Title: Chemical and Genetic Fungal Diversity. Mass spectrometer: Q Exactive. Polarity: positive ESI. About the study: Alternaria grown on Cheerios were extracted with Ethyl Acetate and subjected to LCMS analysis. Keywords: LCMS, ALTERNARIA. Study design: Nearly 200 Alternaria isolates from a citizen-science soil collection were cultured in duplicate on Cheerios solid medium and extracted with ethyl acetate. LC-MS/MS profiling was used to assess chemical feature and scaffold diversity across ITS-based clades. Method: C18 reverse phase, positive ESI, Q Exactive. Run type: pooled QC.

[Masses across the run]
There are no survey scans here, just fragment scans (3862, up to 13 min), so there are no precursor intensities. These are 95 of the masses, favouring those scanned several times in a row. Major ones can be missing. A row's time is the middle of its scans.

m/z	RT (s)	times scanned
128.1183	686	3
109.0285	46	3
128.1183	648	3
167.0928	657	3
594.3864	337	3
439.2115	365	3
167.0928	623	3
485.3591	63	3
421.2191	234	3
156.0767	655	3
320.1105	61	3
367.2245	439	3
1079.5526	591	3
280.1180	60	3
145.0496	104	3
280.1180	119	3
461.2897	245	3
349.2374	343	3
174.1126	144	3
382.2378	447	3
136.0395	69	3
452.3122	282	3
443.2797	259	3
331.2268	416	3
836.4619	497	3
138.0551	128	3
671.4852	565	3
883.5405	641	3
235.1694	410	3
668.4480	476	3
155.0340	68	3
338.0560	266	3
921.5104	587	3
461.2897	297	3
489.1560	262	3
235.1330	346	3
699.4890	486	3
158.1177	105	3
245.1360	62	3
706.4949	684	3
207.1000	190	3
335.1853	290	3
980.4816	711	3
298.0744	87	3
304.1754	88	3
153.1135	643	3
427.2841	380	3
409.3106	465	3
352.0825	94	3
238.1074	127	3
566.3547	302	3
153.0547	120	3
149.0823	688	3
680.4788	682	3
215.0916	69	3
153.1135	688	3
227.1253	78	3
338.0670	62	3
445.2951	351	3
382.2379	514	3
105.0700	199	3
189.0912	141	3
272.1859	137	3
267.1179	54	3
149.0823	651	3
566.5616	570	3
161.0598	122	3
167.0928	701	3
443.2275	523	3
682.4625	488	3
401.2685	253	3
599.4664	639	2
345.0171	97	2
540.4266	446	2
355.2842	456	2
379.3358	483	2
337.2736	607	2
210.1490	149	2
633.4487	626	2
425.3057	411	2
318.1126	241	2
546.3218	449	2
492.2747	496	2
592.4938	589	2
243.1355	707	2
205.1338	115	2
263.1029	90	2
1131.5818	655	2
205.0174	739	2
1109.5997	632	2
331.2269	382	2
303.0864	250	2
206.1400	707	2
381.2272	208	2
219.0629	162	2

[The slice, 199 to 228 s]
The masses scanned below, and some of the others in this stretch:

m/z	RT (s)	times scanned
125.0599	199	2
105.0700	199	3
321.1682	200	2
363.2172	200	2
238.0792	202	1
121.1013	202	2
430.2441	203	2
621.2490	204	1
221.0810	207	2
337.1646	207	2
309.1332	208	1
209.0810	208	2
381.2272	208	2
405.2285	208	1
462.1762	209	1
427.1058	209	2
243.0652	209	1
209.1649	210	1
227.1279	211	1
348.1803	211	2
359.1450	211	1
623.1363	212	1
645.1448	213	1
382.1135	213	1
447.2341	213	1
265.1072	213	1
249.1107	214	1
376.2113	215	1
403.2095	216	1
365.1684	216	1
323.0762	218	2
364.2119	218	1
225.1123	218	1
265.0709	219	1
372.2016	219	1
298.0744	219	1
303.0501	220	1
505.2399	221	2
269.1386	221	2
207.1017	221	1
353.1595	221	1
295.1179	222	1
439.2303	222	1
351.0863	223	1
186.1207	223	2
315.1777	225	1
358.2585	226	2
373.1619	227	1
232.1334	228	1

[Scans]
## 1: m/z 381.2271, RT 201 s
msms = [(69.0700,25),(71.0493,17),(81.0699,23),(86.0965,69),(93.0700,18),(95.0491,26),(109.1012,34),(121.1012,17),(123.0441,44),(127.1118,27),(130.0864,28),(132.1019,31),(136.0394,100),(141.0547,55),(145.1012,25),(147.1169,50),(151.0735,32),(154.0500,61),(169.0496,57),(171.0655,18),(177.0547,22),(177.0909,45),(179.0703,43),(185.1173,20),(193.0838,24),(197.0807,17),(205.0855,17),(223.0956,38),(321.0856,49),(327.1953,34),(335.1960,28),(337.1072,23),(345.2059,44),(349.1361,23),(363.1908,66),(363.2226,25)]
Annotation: Losses from the precursor: 2 H2O to 345.2059, 3 H2O to 327.1953. Low-mass fragments fit 169.0496 C8H9O4+, 154.0500 C7H8NO3+, 147.1169 C11H15+, 141.0547 C7H9O3+, 86.0965 C5H12N+. Commonly read as 86.0965 (leucine or isoleucine immonium), though other structures fit.

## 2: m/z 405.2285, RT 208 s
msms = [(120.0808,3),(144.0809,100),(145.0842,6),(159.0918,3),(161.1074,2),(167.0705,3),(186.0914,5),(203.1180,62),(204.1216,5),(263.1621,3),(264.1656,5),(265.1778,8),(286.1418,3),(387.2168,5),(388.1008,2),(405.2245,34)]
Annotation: Fragment formulas: 203.1180 C12H15N2O+, 186.0914 C12H12NO+, 144.0809 C10H10N+. Ion formula C24H29N4O2+; adduct and structure open. (p = 0.99) Likely class: Indoles and derivatives.

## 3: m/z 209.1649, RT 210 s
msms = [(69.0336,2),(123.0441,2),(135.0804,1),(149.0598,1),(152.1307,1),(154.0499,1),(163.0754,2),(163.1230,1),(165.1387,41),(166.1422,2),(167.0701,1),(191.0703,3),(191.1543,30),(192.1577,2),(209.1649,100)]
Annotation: Fragments: 191.1543 C12H19N2+, 165.1387 C10H17N2+, 69.0336 C4H5O+. C12H21N2O+; most likely C12H20N2O as [M+H]+. No structure assigned. (p = 0.92)

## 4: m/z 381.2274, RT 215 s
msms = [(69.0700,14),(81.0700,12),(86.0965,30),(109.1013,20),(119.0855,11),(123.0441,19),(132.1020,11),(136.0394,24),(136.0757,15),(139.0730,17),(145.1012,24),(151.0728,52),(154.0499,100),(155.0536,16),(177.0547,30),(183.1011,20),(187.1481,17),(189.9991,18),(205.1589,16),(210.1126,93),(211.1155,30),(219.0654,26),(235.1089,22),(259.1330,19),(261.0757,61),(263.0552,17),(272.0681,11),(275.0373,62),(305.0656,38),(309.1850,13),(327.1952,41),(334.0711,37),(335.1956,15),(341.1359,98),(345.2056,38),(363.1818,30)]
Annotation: Losses from the precursor: 2 H2O to 345.2056, 3 H2O to 327.1952. Low-mass fragments fit 154.0499 C7H8NO3+, 145.1012 C11H13+, 123.0441 C7H7O2+, 109.1013 C8H13+, 86.0965 C5H12N+. Commonly read as 86.0965 (leucine or isoleucine immonium), though other structures fit.

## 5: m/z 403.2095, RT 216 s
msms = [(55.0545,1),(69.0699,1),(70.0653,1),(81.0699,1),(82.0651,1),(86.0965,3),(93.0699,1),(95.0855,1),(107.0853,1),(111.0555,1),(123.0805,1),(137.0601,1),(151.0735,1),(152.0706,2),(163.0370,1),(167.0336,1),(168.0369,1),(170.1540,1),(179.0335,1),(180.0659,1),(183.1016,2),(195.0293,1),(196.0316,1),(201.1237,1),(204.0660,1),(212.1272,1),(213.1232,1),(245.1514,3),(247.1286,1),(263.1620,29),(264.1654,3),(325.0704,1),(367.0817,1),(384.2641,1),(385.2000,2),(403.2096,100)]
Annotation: Assigned product ions: 385.2000 C21H30NaO5+, 263.1620 C14H24NaO3+, 245.1514 C14H22NaO2+, 183.1016 C10H15O3+, 95.0855 C7H11+. C21H32NaO6+; most likely C21H32O6 as [M+Na]+. No structure assigned. (p = 0.88)

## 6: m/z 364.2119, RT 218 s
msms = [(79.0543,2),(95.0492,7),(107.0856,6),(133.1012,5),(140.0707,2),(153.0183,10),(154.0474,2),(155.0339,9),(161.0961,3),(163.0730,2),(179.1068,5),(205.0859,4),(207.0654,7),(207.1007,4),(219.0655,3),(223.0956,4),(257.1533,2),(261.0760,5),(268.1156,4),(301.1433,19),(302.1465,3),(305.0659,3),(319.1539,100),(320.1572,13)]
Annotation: Fragments: 319.1539 C18H23O5+, 301.1433 C18H21O4+, 153.0183 C7H5O4+. Ion formula C20H30NO5+; adduct and structure open. (p = 0.98)

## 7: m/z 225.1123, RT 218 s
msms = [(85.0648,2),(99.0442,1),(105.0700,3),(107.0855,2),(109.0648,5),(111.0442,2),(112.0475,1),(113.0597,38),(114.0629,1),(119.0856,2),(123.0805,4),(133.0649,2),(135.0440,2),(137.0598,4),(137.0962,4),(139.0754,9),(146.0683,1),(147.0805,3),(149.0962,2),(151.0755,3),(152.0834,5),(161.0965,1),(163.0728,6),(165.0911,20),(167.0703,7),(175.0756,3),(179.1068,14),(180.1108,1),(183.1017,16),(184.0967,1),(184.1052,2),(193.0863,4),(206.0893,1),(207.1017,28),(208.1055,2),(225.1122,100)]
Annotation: Ion formula C12H17O4+; adduct and structure open. (p = 1.00)

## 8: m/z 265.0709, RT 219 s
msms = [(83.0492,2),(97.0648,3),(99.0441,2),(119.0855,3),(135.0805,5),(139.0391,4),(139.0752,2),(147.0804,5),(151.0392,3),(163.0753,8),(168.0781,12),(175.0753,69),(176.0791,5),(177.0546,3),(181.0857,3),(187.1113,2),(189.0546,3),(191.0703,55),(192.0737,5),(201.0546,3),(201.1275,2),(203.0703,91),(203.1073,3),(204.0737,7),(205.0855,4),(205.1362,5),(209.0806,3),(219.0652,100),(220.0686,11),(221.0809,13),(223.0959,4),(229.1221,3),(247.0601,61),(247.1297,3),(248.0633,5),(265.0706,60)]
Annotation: C13H13O6+; most likely C13H12O6 as [M+H]+. No structure assigned. (p = 0.94).
Possible structures for C13H12O6 [M+H]+ (probability): COc1cc(O)c2c(c1)C1OC(=O)CC1(C)OC2=O 0.26; something else 0.74

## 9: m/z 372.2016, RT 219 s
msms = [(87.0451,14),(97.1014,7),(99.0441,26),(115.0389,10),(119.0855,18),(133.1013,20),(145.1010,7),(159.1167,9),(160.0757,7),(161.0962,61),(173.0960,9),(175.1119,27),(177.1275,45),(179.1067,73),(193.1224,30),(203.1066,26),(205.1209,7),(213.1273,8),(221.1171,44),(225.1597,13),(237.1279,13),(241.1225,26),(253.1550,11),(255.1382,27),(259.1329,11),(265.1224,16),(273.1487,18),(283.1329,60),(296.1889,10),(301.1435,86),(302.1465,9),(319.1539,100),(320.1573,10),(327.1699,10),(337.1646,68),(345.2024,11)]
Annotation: Assigned ions: 337.1646 C18H25O6+, 319.1539 C18H23O5+, 301.1435 C18H21O4+, 283.1329 C18H19O3+, 179.1067 C11H15O2+, 161.0962 C11H13O+. C18H30NO7+; most likely C18H26O7 as [M+NH4]+. No structure assigned. (p = 0.99)

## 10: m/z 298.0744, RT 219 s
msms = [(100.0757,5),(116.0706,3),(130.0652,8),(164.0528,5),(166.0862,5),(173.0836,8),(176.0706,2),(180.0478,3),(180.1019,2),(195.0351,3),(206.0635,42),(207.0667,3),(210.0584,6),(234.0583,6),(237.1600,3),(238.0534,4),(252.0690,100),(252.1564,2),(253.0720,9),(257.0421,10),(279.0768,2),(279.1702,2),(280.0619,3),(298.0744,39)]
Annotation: C13H16NO5S+; most likely C13H15NO5S as [M+H]+. No structure assigned. (p = 0.89)

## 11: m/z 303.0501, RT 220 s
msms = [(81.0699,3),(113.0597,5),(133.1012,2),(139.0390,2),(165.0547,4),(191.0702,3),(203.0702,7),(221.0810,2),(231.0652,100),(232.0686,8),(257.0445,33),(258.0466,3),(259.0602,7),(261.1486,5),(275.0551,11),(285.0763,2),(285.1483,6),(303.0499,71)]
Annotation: Ion formula C15H11O7+; adduct and structure open. (p = 1.00)

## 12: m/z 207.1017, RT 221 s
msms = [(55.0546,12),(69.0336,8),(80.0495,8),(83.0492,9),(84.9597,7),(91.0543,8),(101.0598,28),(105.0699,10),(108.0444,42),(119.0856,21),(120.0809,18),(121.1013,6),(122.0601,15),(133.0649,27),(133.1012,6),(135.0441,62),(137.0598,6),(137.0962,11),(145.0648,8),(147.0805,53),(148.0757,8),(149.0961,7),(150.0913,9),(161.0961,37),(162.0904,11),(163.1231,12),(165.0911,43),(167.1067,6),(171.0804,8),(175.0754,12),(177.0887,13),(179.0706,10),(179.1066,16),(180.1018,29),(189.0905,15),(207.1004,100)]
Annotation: Precursor ion composition C12H15O3+; no structure assigned.

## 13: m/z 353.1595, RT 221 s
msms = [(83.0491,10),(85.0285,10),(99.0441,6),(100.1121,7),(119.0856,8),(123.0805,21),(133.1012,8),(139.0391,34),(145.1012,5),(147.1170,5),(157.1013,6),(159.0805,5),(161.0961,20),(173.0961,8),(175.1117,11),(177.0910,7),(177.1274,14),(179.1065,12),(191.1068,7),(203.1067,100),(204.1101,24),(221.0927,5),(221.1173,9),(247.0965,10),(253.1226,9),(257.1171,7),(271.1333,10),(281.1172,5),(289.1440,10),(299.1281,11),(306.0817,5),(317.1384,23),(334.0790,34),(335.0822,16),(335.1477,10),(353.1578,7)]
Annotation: C18H25O7+; most likely C18H24O7 as [M+H]+. No structure assigned. (p = 0.94)

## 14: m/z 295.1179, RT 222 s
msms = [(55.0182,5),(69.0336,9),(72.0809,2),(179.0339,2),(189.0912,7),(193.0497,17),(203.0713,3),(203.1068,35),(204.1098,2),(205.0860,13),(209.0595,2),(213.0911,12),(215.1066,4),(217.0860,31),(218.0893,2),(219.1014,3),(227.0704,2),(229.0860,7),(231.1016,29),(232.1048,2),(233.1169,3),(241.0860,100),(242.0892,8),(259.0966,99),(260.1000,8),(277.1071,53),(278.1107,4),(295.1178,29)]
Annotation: Peaks explained: 277.1071 C15H17O5+, 259.0966 C15H15O4+, 241.0860 C15H13O3+. Ion formula C15H19O6+; adduct and structure open. (p = 1.00)

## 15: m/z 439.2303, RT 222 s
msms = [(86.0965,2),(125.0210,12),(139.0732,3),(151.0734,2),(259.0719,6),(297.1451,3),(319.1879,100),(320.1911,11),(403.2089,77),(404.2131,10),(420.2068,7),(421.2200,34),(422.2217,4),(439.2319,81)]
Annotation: Peaks explained: 421.2200 C21H34NaO7+, 319.1879 C17H28NaO4+, 125.0210 C4H6NaO3+. C21H36NaO8+; most likely C21H36O8 as [M+Na]+. No structure assigned. (p = 0.93).
Possible structures for C21H36O8 [M+Na]+ (probability): CC1CC2(CO2)C(O)C(C)C(O)C(C)C(=O)OC(C(C)O)C(C)C(O)C(C)C1=O 0.12; CCC1OC(=O)C(C)C(O)C(C)C(=O)C(C)(O)CC(C)C(=O)C(C)C(O)C1(C)O (in silico) 0.04; something else 0.84

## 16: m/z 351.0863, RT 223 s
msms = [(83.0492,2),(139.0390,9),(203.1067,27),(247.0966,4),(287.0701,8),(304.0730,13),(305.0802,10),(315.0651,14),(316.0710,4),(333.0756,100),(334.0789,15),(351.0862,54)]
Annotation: C20H15O6+; most likely C20H14O6 as [M+H]+. No structure assigned. (p = 0.85).
Possible structures for C20H14O6 [M+H]+ (probability): O=C1C=Cc2c3c4c(c(O)ccc4c4ccc(O)c1c24)C(O)C(O)C3O 0.14; Stemphyltoxin II, O=C1CCC2(O)c3c(ccc(O)c31)-c1ccc(O)c3c1C2C1OC1C3=O 0.08; Alteichin, O=C1CC(O)C2c3c(ccc(O)c31)-c1ccc(O)c3c1C2(O)C=CC3=O 0.05; something else 0.73

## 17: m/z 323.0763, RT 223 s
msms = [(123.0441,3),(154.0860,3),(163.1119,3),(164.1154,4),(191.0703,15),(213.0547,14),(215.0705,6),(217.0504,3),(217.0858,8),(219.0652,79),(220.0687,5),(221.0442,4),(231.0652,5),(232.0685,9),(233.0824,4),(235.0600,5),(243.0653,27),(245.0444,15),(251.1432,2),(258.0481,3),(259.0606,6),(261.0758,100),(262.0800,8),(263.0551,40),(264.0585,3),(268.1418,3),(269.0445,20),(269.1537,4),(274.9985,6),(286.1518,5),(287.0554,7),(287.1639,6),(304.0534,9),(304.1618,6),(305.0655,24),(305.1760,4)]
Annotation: C15H15O8+; most likely C15H14O8 as [M+H]+. No structure assigned. (p = 0.98).
Possible structures for C15H14O8 [M+H]+ (probability): COc1cc(O)c(C(=O)O)c(C2=CC(=O)OC2(C)CC(=O)O)c1 0.32; COc1cc(O)c2c(c1)C1(CC(=O)O)OC(=O)CC1(C)OC2=O 0.08; COc1cc(O)c2c(c1)C(=CC(=O)O)C(C)(CC(=O)O)OC2=O 0.06; something else 0.54

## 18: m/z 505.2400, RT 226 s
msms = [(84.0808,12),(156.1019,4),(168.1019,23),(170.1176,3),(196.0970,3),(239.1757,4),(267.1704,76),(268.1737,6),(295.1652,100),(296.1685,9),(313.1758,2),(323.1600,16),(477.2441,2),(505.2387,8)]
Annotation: Candidate ion formulas, none certain: C23H41N2O6S2+, score 0.14. Low-mass fragments fit 84.0808 C5H10N+.

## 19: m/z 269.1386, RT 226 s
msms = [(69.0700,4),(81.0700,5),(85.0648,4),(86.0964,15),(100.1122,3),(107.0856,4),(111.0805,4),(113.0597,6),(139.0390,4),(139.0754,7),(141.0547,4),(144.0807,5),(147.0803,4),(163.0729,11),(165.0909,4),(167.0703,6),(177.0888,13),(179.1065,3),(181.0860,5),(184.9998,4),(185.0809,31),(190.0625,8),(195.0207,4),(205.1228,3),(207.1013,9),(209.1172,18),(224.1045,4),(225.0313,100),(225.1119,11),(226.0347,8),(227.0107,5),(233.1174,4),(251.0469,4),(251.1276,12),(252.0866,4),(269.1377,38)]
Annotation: Reads as calcium adduct ion (CaC8H25N2O5+). (p = 0.52)

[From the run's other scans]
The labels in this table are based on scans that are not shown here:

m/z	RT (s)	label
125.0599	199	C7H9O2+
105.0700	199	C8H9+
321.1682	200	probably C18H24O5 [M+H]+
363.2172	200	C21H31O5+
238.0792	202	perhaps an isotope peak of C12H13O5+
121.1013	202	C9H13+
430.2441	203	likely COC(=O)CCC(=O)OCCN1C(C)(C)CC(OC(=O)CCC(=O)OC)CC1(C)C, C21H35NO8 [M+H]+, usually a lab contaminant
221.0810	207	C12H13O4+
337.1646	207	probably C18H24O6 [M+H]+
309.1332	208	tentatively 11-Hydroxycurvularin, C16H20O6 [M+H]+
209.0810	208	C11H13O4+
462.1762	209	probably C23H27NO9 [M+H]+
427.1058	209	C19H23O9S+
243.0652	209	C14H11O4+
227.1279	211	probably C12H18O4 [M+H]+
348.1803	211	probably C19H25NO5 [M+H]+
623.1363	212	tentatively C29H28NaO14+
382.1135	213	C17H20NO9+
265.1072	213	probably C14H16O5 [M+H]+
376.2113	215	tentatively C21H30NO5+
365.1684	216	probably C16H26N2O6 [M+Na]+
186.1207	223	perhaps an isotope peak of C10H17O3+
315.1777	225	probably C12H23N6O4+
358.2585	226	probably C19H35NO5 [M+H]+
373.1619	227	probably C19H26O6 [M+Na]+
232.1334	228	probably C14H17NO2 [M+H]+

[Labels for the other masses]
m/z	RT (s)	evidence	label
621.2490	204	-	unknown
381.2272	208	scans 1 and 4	unknown
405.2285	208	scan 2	C24H29N4O2+
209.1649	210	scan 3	probably C12H20N2O [M+H]+
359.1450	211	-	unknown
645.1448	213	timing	probably [2M+H]+ of the molecule that gives 323.0762 (C15H14O8)
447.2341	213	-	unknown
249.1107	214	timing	probably [M+Na]+ of the molecule that gives 227.1279 (C12H18O4)
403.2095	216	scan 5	probably C21H32O6 [M+Na]+
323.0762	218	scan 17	probably C15H14O8 [M+H]+
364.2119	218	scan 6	C20H30NO5+
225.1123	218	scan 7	C12H17O4+
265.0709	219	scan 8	probably C13H12O6 [M+H]+
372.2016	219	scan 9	probably C18H26O7 [M+NH4]+
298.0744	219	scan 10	probably C13H15NO5S [M+H]+
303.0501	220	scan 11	C15H11O7+
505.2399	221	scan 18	unknown
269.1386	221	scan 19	probably a calcium adduct ion
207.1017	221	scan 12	C12H15O3+
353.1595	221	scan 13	probably C18H24O7 [M+H]+
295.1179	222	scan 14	C15H19O6+
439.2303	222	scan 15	probably C21H36O8 [M+Na]+
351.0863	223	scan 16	probably C20H14O6 [M+H]+

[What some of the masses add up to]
- At 211 s, 2 masses probably come from one molecule, C12H18O4: 227.1279 [M+H]+ and 249.1107 [M+Na]+.
- At 218 s, 2 masses probably come from one molecule, C15H14O8: 323.0762 [M+H]+ and 645.1448 [2M+H]+.